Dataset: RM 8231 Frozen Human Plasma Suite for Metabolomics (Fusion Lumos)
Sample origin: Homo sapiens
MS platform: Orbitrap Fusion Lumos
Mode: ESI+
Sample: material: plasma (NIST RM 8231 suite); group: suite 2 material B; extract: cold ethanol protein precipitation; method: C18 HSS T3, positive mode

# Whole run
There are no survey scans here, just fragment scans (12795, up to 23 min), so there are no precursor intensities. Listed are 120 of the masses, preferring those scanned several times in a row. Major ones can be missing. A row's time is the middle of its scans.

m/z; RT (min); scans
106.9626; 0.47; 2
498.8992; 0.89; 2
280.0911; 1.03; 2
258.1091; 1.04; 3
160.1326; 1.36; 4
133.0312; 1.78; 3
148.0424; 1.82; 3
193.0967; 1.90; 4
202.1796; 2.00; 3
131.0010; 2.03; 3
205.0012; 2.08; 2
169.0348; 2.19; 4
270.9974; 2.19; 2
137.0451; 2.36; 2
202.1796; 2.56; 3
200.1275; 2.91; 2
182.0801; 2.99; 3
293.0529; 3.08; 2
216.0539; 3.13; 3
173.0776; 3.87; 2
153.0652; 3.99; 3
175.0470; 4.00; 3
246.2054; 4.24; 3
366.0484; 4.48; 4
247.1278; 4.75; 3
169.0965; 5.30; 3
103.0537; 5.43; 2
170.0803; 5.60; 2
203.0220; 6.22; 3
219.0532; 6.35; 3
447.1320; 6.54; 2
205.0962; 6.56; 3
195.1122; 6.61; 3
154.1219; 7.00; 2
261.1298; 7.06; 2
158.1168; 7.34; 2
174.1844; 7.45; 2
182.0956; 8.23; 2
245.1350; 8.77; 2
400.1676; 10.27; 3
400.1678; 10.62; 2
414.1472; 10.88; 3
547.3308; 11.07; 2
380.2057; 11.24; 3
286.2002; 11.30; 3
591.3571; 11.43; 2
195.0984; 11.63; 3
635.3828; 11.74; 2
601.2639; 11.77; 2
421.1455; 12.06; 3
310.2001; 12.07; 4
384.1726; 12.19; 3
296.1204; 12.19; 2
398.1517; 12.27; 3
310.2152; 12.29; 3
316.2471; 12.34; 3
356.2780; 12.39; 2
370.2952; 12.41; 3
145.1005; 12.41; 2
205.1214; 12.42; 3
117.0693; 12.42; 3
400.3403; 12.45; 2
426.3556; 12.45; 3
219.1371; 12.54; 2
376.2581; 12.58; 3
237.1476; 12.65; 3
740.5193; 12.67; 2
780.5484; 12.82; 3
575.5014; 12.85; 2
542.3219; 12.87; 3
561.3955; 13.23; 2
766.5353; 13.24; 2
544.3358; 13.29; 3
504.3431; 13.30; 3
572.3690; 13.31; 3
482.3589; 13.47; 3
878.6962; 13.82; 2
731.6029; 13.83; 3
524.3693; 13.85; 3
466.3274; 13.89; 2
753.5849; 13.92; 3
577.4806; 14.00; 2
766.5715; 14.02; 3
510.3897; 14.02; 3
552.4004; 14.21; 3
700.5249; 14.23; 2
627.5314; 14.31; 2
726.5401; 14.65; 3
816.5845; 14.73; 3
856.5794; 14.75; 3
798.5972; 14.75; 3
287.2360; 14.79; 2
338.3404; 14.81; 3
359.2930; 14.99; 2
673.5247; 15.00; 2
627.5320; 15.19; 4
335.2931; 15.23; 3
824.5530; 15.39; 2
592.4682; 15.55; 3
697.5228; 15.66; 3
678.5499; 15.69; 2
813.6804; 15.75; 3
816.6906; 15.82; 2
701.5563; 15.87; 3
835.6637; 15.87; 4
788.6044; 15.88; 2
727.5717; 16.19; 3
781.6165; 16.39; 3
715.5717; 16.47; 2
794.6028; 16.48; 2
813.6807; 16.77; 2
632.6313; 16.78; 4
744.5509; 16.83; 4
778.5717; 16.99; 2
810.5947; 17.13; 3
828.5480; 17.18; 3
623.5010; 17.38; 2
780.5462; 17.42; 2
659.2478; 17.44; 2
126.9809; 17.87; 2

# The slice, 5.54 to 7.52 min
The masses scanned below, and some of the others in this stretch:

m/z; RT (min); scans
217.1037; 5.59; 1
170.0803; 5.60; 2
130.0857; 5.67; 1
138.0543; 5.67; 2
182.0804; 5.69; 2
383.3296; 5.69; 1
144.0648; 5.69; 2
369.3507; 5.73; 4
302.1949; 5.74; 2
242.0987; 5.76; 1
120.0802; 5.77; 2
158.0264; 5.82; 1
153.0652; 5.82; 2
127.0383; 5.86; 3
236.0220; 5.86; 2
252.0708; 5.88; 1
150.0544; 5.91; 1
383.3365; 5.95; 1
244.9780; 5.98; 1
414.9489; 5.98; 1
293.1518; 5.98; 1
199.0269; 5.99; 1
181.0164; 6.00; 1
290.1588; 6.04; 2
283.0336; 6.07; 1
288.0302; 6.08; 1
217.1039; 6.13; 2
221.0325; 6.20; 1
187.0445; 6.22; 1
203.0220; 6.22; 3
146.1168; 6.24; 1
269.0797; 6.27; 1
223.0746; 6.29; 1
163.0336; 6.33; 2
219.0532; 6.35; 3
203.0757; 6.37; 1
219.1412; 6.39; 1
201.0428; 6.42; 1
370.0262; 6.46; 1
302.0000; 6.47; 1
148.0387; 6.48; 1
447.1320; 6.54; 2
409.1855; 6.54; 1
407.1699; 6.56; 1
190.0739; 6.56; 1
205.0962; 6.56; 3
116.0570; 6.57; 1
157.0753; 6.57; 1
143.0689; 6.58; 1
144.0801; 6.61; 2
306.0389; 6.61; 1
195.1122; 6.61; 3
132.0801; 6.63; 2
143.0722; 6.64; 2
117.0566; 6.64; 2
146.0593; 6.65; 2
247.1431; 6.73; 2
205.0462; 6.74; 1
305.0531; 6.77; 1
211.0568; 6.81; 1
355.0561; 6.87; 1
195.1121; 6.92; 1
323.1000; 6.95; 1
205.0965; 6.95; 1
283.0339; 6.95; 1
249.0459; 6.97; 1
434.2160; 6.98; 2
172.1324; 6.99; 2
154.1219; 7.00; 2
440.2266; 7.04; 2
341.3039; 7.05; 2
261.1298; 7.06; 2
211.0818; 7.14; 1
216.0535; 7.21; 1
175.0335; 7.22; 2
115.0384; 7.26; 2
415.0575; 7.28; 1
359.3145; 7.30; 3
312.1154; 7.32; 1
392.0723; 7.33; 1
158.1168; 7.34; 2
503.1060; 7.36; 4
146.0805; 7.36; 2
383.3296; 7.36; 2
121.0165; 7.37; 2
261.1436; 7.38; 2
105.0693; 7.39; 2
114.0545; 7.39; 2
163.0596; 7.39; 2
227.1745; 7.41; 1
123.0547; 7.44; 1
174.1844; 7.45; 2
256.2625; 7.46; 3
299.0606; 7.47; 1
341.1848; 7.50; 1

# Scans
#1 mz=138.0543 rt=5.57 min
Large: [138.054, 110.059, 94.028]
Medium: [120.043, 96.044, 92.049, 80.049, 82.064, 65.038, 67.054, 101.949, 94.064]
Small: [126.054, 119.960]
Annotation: Ion formula C7H8NO2+; adduct and structure open.
Peak formulas, by exact mass: 65.038: C5H5+ (C2H3NO2 lost); 67.054: C5H7+ (C2HNO2 lost); 80.049: C5H6N+ (C2H2O2 lost); 82.064: C5H8N+ (C2O2 lost); 92.049: C6H6N+ (CH2O2 lost); 94.028: C5H4NO+ (C2H4O lost); 94.064: C6H8N+ (CO2 lost); 96.044: C5H6NO+ (C2H2O lost); 110.059: C6H8NO+ (CO lost); 120.043: C7H6NO+ (H2O lost); 138.054: precursor

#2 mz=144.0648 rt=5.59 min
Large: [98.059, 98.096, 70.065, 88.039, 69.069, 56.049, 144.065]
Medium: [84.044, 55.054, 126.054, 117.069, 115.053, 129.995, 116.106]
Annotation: Ion formula C6H10NO3+; adduct and structure open.
Peak formulas, by exact mass: 55.054: C4H7+ (C2H3NO3 lost); 56.049: C3H6N+ (C3H4O3 lost); 69.069: C5H9+ (CHNO3 lost); 70.065: C4H8N+ (C2H2O3 lost); 84.044: C4H6NO+ (C2H4O2 lost); 88.039: C3H6NO2+ (C3H4O lost); 98.059: C5H8NO+ (CH2O2 lost); 126.054: C6H8NO2+ (H2O lost); 144.065: precursor

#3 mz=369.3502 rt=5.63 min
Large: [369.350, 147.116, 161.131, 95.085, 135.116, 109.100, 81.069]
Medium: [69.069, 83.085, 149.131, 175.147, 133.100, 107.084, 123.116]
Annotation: Ion formula C27H45+; adduct and structure open. Class: Steroids and steroid derivatives.
Peak formulas, by exact mass: 69.069: C5H9+; 81.069: C6H9+; 83.085: C6H11+; 95.085: C7H11+; 107.084: C8H11+; 109.100: C8H13+; 123.116: C9H15+; 133.100: C10H13+; 135.116: C10H15+; 147.116: C11H15+; 149.131: C11H17+; 161.131: C12H17+; 175.147: C13H19+ (C14H26 lost); 369.350: precursor

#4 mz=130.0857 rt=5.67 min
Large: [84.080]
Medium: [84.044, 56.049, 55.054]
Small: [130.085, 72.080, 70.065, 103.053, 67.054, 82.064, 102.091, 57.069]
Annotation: Ion formula C6H12NO2+; adduct and structure open.
Peak formulas, by exact mass: 55.054: C4H7+ (C2H5NO2 lost); 56.049: C3H6N+ (C3H6O2 lost); 67.054: C5H7+ (CH5NO2 lost); 70.065: C4H8N+ (C2H4O2 lost); 72.080: C4H10N+ (C2H2O2 lost); 84.044: C4H6NO+ (C2H6O lost); 84.080: C5H10N+ (CH2O2 lost); 130.085: precursor

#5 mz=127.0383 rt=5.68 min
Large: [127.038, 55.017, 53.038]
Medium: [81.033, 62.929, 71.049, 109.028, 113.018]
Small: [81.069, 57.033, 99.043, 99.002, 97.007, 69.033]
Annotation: Ion formula C6H7O3+; adduct and structure open.
Peak formulas, by exact mass: 53.038: C4H5+ (C2H2O3 lost); 55.017: C3H3O+ (C3H4O2 lost); 57.033: C3H5O+ (C3H2O2 lost); 69.033: C4H5O+ (C2H2O2 lost); 71.049: C4H7O+ (C2O2 lost); 81.033: C5H5O+ (CH2O2 lost); 99.043: C5H7O2+ (CO lost); 109.028: C6H5O2+ (H2O lost); 127.038: precursor

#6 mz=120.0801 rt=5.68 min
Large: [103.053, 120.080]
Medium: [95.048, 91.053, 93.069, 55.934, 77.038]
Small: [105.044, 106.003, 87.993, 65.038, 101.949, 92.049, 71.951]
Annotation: Ion formula C8H10N+; adduct and structure open.
Peak formulas, by exact mass: 65.038: C5H5+ (C3H5N lost); 77.038: C6H5+ (C2H5N lost); 91.053: C7H7+ (CH3N lost); 93.069: C7H9+ (HCN lost); 103.053: C8H7+ (NH3 lost); 120.080: precursor

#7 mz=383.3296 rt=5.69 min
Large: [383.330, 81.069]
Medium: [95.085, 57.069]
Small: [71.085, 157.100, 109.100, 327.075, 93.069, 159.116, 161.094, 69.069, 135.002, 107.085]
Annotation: Ion formula C27H43O+; adduct and structure open. Class: Steroids and steroid derivatives.
Peak formulas, by exact mass: 57.069: C4H9+; 69.069: C5H9+; 71.085: C5H11+; 81.069: C6H9+; 93.069: C7H9+; 95.085: C7H11+; 107.085: C8H11+; 109.100: C8H13+; 157.100: C12H13+; 159.116: C12H15+; 161.094: C11H13O+; 383.330: precursor

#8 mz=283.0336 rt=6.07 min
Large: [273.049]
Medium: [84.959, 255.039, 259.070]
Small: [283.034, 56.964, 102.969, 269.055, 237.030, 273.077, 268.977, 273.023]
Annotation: Probably not a sample metabolite as such: calcium adduct ion, CaC8H11N4O5+.

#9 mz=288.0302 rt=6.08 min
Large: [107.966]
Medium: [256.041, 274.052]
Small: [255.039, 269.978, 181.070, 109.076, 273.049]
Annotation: Losses from the precursor: C6H12O6 to 107.966. No confident formula. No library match.

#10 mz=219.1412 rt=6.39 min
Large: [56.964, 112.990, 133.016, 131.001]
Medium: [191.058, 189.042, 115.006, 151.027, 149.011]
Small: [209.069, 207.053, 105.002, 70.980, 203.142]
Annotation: Tentative composition C10H20NO4+. The selected precursor is its M+1 isotope peak.

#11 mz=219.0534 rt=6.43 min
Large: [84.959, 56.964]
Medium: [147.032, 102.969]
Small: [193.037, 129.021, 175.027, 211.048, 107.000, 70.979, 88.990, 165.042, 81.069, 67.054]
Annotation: Probably not a sample metabolite as such: calcium adduct ion, CaC7H15O5+.

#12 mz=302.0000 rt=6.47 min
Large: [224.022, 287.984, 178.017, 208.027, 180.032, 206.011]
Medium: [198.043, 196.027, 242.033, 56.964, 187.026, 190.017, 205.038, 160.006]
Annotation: Probably not a sample metabolite as such: calcium adduct ion, CaC9H12NO6S+.

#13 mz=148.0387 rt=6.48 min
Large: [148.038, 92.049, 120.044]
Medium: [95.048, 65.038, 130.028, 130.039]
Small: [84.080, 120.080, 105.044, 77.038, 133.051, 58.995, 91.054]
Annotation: Ion C8H6NO2+, likely [M+H]+ of C8H5NO2; structure open. Class: Indoles and derivatives.
Peak formulas, by exact mass: 65.038: C5H5+ (C3HNO2 lost); 77.038: C6H5+ (C2HNO2 lost); 92.049: C6H6N+ (C2O2 lost); 120.044: C7H6NO+ (CO lost); 148.038: precursor
Possible structures for C8H5NO2 [M+H]+ (probability): Isatin, O=C1C(O)=Nc2ccccc21, p=0.29; Phthalimide, O=C1N=C(O)c2ccccc21, p=0.08; other, p=0.63

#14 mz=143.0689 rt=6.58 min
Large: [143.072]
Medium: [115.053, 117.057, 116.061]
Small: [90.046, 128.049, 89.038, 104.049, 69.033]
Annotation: No confident formula. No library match.

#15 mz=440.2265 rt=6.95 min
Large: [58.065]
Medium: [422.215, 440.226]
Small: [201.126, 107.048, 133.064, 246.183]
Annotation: Ion formula C22H34NO8+; adduct and structure open. Class: Organooxygen compounds.
Peak formulas, by exact mass: 58.065: C3H8N+; 107.048: C7H7O+; 201.126: C14H17O+; 422.215: C22H32NO7+ (H2O lost); 440.226: precursor

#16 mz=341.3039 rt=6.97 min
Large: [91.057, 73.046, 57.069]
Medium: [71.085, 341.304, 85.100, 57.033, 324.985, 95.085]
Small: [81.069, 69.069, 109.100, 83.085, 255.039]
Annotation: Ion formula C21H41O3+; adduct and structure open. A better scan would help confirm this. Much of the strong signal is not assigned to this ion.

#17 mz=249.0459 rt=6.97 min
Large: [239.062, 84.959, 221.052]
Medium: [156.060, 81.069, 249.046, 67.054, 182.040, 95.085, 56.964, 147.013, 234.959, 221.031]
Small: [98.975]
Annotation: Fragments with one fitting formula: 67.054 C5H7+. No confident formula. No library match.

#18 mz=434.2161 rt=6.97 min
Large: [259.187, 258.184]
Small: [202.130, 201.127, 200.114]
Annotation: Ion formula C23H32NO7+; adduct and structure open. Class: Morphinans.
Peak formulas, by exact mass: 259.187: C14H27O4+ (C9H5NO3 lost)

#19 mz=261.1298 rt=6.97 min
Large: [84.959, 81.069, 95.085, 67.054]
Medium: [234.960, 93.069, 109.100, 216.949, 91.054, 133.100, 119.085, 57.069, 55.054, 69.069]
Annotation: Ion formula C10H22NaO6+; adduct and structure open. Class: Organooxygen compounds. This ion alone may not settle the call.
Peak formulas, by exact mass: 55.054: C4H7+; 57.069: C4H9+; 67.054: C5H7+; 69.069: C5H9+; 81.069: C6H9+; 91.054: C7H7+; 93.069: C7H9+; 95.085: C7H11+; 109.100: C8H13+; 119.085: C9H11+; 133.100: C10H13+

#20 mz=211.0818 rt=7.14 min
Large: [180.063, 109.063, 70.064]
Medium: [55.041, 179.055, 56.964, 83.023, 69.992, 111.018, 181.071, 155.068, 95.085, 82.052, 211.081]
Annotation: Ion C8H11N4O3+, likely [M+H]+ of C8H10N4O3; structure open.
Peak formulas, by exact mass: 69.992: C2NO2+ (C6H11N3O lost); 70.064: C4H8N+ (C4H3N3O3 lost); 83.023: C3H3N2O+ (C5H8N2O2 lost); 109.063: C5H7N3+•; 111.018: C4H3N2O2+ (C4H8N2O lost); 179.055: C7H7N4O2+ (CH4O lost); 180.063: C7H8N4O2+•; 181.071: C7H9N4O2+ (CH2O lost); 211.081: precursor

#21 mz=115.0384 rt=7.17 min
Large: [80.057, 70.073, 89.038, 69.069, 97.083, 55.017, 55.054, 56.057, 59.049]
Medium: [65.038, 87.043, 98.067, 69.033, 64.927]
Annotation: Losses from the precursor: CO to 87.043, CH2O2 to 69.033, C2H4O2 to 55.017. Fragments with one fitting formula: 87.043 C4H7O2+, 69.033 C4H5O+, 65.038 C5H5+, 59.049 C3H7O+, 55.054 C4H7+, 55.017 C3H3O+. No confident formula. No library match.

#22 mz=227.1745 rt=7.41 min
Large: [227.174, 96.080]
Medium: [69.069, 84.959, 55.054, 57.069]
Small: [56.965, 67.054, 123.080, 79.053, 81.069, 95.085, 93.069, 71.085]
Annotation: Ion formula C12H23N2O2+; adduct and structure open.
Peak formulas, by exact mass: 55.054: C4H7+ (C8H16N2O2 lost); 57.069: C4H9+ (C8H14N2O2 lost); 67.054: C5H7+ (C7H16N2O2 lost); 69.069: C5H9+ (C7H14N2O2 lost); 71.085: C5H11+ (C7H12N2O2 lost); 79.053: C6H7+ (C6H16N2O2 lost); 81.069: C6H9+ (C6H14N2O2 lost); 93.069: C7H9+ (C5H14N2O2 lost); 95.085: C7H11+ (C5H12N2O2 lost); 96.080: C6H10N+ (C6H13NO2 lost); 123.080: C8H11O+ (C4H12N2O lost); 227.174: precursor

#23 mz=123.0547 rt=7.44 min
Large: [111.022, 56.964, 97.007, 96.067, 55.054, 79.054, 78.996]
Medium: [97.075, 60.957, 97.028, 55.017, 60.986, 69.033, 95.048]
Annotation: Ion formula C6H7N2O+; adduct and structure open. A better scan would help confirm this. Much of the strong signal is not assigned to this ion.

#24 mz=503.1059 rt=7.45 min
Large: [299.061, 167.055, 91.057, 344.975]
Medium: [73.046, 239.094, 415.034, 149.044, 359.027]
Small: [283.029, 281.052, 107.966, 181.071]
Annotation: Likely siloxane background ion.

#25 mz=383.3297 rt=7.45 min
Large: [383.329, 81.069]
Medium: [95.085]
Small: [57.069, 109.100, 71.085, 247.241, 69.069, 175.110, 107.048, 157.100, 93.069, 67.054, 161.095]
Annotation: Tentatively 3,5-cholestadien-7-one, CC(C)CCCC(C)C1CCC2C3C(=O)C=C4C=CCCC4(C)C3CCC12C or a related isomer (C27H42O, [M+H]+). Class: Steroids and steroid derivatives.
Peak formulas, by exact mass: 57.069: C4H9+; 67.054: C5H7+; 69.069: C5H9+; 71.085: C5H11+; 81.069: C6H9+; 93.069: C7H9+; 95.085: C7H11+; 107.048: C7H7O+; 109.100: C8H13+; 157.100: C12H13+; 161.095: C11H13O+; 175.110: C12H15O+; 247.241: C18H31+ (C9H12O lost); 383.329: precursor
Possible structures for C27H42O [M+H]+ (probability): 3,5-cholestadien-7-one, CC(C)CCCC(C)C1CCC2C3C(=O)C=C4C=CCCC4(C)C3CCC12C, p=0.41; CC(C)CCCC(C)C1CCC2C3=CC=C4CC(=O)CCC4(C)C3CCC21C, p=0.20; CC(C)CCCC(C)C1CCC2C3=CC(=O)C4CC=CCC4(C)C3CCC21C, p=0.06; other, p=0.33

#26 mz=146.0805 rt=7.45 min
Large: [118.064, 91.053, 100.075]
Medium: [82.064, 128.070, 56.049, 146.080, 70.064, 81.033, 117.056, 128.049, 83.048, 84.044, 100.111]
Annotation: Tentative composition C6H12NO3+.

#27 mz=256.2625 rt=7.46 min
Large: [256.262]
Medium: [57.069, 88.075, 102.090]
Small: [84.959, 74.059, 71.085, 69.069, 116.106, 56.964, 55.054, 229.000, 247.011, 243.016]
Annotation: Likely Palmitamide, CCCCCCCCCCCCCCCC(N)=O or a close isomer (C16H33NO, [M+H]+). Class: Fatty Acyls.
Peak formulas, by exact mass: 55.054: C4H7+; 57.069: C4H9+ (C12H25NO lost); 69.069: C5H9+ (C11H25NO lost); 71.085: C5H11+ (C11H23NO lost); 74.059: C3H8NO+ (C13H26 lost); 88.075: C4H10NO+ (C12H24 lost); 102.090: C5H12NO+ (C11H22 lost); 116.106: C6H14NO+ (C10H20 lost); 256.262: precursor
Possible structures for C16H33NO [M+H]+ (probability): Palmitamide, CCCCCCCCCCCCCCCC(N)=O, p=0.44; other, p=0.56

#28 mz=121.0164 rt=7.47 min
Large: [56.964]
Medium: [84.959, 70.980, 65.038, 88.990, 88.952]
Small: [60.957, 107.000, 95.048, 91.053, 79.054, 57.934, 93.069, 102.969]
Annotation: Probably not a sample metabolite as such: calcium adduct ion, CaC2H9O3+.

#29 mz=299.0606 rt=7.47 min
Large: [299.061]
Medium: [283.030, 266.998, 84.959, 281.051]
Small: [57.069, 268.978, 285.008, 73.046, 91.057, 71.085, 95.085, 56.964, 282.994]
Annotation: Fragments with one fitting formula: 95.085 C7H11+, 71.085 C5H11+, 57.069 C4H9+. No confident formula. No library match.

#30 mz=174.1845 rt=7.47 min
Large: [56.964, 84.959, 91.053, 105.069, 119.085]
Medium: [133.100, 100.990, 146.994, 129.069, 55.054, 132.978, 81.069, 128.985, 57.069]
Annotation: Ion formula C10H24NO+; adduct and structure open. A better scan would help confirm this. Much of the strong signal is not assigned to this ion.

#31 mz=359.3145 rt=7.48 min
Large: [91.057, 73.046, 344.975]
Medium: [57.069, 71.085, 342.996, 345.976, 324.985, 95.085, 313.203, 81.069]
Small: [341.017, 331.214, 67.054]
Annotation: Ion formula C21H43O4+; adduct and structure open. Much of the strong signal is not assigned to this ion.

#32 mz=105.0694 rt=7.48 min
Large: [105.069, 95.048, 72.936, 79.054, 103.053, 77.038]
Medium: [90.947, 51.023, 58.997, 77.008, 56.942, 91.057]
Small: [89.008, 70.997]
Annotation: Tentative composition C8H9+.

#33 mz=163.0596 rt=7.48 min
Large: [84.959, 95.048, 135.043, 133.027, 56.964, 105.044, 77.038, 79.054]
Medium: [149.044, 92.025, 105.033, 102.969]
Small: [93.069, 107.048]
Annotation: Tentative composition C6H11O5+.

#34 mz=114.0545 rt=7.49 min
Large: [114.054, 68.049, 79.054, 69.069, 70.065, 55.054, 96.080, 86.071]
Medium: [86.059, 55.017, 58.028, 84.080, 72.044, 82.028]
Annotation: Ion C5H8NO2+, likely [M+H]+ of C5H7NO2; structure open.
Peak formulas, by exact mass: 55.017: C3H3O+ (C2H5NO lost); 55.054: C4H7+ (CHNO2 lost); 58.028: C2H4NO+ (C3H4O lost); 68.049: C4H6N+ (CH2O2 lost); 70.065: C4H8N+ (CO2 lost); 72.044: C3H6NO+ (C2H2O lost); 82.028: C4H4NO+ (CH4O lost); 86.059: C4H8NO+ (CO lost); 114.054: precursor

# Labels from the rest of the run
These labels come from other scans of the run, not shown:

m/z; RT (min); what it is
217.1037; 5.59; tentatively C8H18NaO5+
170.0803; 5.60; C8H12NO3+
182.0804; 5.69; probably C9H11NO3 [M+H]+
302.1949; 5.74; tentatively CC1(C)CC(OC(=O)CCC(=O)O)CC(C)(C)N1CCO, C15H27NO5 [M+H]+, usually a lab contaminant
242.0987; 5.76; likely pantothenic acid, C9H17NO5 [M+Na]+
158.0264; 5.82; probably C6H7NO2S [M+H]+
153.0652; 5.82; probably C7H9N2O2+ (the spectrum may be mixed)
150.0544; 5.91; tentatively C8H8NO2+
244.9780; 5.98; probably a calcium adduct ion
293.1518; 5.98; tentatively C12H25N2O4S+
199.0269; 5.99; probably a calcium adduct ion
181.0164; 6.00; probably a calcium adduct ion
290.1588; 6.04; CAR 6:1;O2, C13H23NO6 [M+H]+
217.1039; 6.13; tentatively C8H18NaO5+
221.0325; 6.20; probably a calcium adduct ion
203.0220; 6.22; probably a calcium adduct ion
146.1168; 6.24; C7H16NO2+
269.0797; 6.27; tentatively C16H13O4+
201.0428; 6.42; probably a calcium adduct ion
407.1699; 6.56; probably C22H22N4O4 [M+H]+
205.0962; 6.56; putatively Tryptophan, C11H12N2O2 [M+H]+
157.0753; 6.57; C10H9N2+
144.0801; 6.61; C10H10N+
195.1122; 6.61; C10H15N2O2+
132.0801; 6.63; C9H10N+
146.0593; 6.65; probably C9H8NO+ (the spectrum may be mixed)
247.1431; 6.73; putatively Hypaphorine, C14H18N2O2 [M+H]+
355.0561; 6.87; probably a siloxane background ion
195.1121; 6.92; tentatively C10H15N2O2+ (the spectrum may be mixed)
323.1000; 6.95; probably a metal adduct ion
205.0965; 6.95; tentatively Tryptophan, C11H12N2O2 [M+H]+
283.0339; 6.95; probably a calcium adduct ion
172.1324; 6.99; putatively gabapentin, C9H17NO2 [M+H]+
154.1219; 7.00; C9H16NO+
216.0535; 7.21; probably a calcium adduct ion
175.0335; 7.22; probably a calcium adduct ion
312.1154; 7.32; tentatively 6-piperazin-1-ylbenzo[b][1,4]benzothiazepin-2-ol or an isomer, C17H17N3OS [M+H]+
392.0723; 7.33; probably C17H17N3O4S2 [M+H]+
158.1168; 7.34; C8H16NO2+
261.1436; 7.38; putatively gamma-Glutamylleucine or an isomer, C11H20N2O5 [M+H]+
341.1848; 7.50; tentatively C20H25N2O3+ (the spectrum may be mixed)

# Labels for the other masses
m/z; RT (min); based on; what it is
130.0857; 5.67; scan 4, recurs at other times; C6H12NO2+ (perhaps background, or a peak's tail)
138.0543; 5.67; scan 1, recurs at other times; C7H8NO2+ (perhaps background, or a peak's tail)
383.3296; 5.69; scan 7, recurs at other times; C27H43O+ (perhaps background, or a peak's tail)
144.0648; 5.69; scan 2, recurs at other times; C6H10NO3+ (perhaps background, or a peak's tail)
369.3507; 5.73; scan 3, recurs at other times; C27H45+ (perhaps background, or a peak's tail)
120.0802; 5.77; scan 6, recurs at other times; C8H10N+ (perhaps background, or a peak's tail)
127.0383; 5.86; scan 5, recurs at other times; C6H7O3+ (perhaps background, or a peak's tail)
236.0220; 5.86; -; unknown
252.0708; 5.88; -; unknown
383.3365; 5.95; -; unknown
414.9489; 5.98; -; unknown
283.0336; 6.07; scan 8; probably a calcium adduct ion
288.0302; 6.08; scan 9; unknown
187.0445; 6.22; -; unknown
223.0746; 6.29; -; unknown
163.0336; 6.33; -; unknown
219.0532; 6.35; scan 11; probably a calcium adduct ion
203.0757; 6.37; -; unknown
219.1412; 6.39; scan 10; perhaps an isotope peak of C10H20NO4+
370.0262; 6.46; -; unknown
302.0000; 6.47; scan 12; probably a calcium adduct ion
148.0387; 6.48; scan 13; probably C8H5NO2 [M+H]+
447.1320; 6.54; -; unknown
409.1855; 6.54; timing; probably [2M+H]+ of the molecule that gives 205.0962 (putatively Tryptophan)
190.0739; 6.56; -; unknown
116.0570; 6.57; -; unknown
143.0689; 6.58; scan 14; unknown
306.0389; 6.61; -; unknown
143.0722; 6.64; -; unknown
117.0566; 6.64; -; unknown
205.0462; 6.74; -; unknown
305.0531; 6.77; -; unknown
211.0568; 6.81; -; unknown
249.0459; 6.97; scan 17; unknown
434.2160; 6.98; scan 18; C23H32NO7+
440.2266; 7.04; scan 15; C22H34NO8+
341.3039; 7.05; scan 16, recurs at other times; probably C21H41O3+ (the spectrum may be mixed) (perhaps background, or a peak's tail)
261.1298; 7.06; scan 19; probably C10H22NaO6+
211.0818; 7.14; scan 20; probably C8H10N4O3 [M+H]+
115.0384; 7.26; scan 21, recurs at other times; unknown (perhaps background, or a peak's tail)
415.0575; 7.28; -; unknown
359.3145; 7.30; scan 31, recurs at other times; probably C21H43O4+ (the spectrum may be mixed) (perhaps background, or a peak's tail)
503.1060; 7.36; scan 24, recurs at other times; probably a siloxane background ion (perhaps background, or a peak's tail)
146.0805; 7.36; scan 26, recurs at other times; tentatively C6H12NO3+ (perhaps background, or a peak's tail)
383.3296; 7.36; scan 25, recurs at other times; tentatively 3,5-cholestadien-7-one or an isomer, C27H42O [M+H]+ (perhaps background, or a peak's tail)
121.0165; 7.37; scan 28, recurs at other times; probably a calcium adduct ion (perhaps background, or a peak's tail)
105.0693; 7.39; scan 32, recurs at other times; tentatively C8H9+ (perhaps background, or a peak's tail)
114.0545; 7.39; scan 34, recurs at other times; probably C5H7NO2 [M+H]+ (perhaps background, or a peak's tail)
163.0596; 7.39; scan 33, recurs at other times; tentatively C6H11O5+ (perhaps background, or a peak's tail)
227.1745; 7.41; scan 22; C12H23N2O2+
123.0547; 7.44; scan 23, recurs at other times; probably C6H7N2O+ (the spectrum may be mixed) (perhaps background, or a peak's tail)
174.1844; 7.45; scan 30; probably C10H24NO+ (the spectrum may be mixed)
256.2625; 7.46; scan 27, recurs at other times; likely Palmitamide or an isomer, C16H33NO [M+H]+, usually a lab contaminant (perhaps background, or a peak's tail)
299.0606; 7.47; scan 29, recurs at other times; unknown (perhaps background, or a peak's tail)

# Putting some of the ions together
- At 6.56 min, 2 masses probably come from one molecule, putatively Tryptophan (C11H12N2O2): 205.0962 [M+H]+ and 409.1855 [2M+H]+.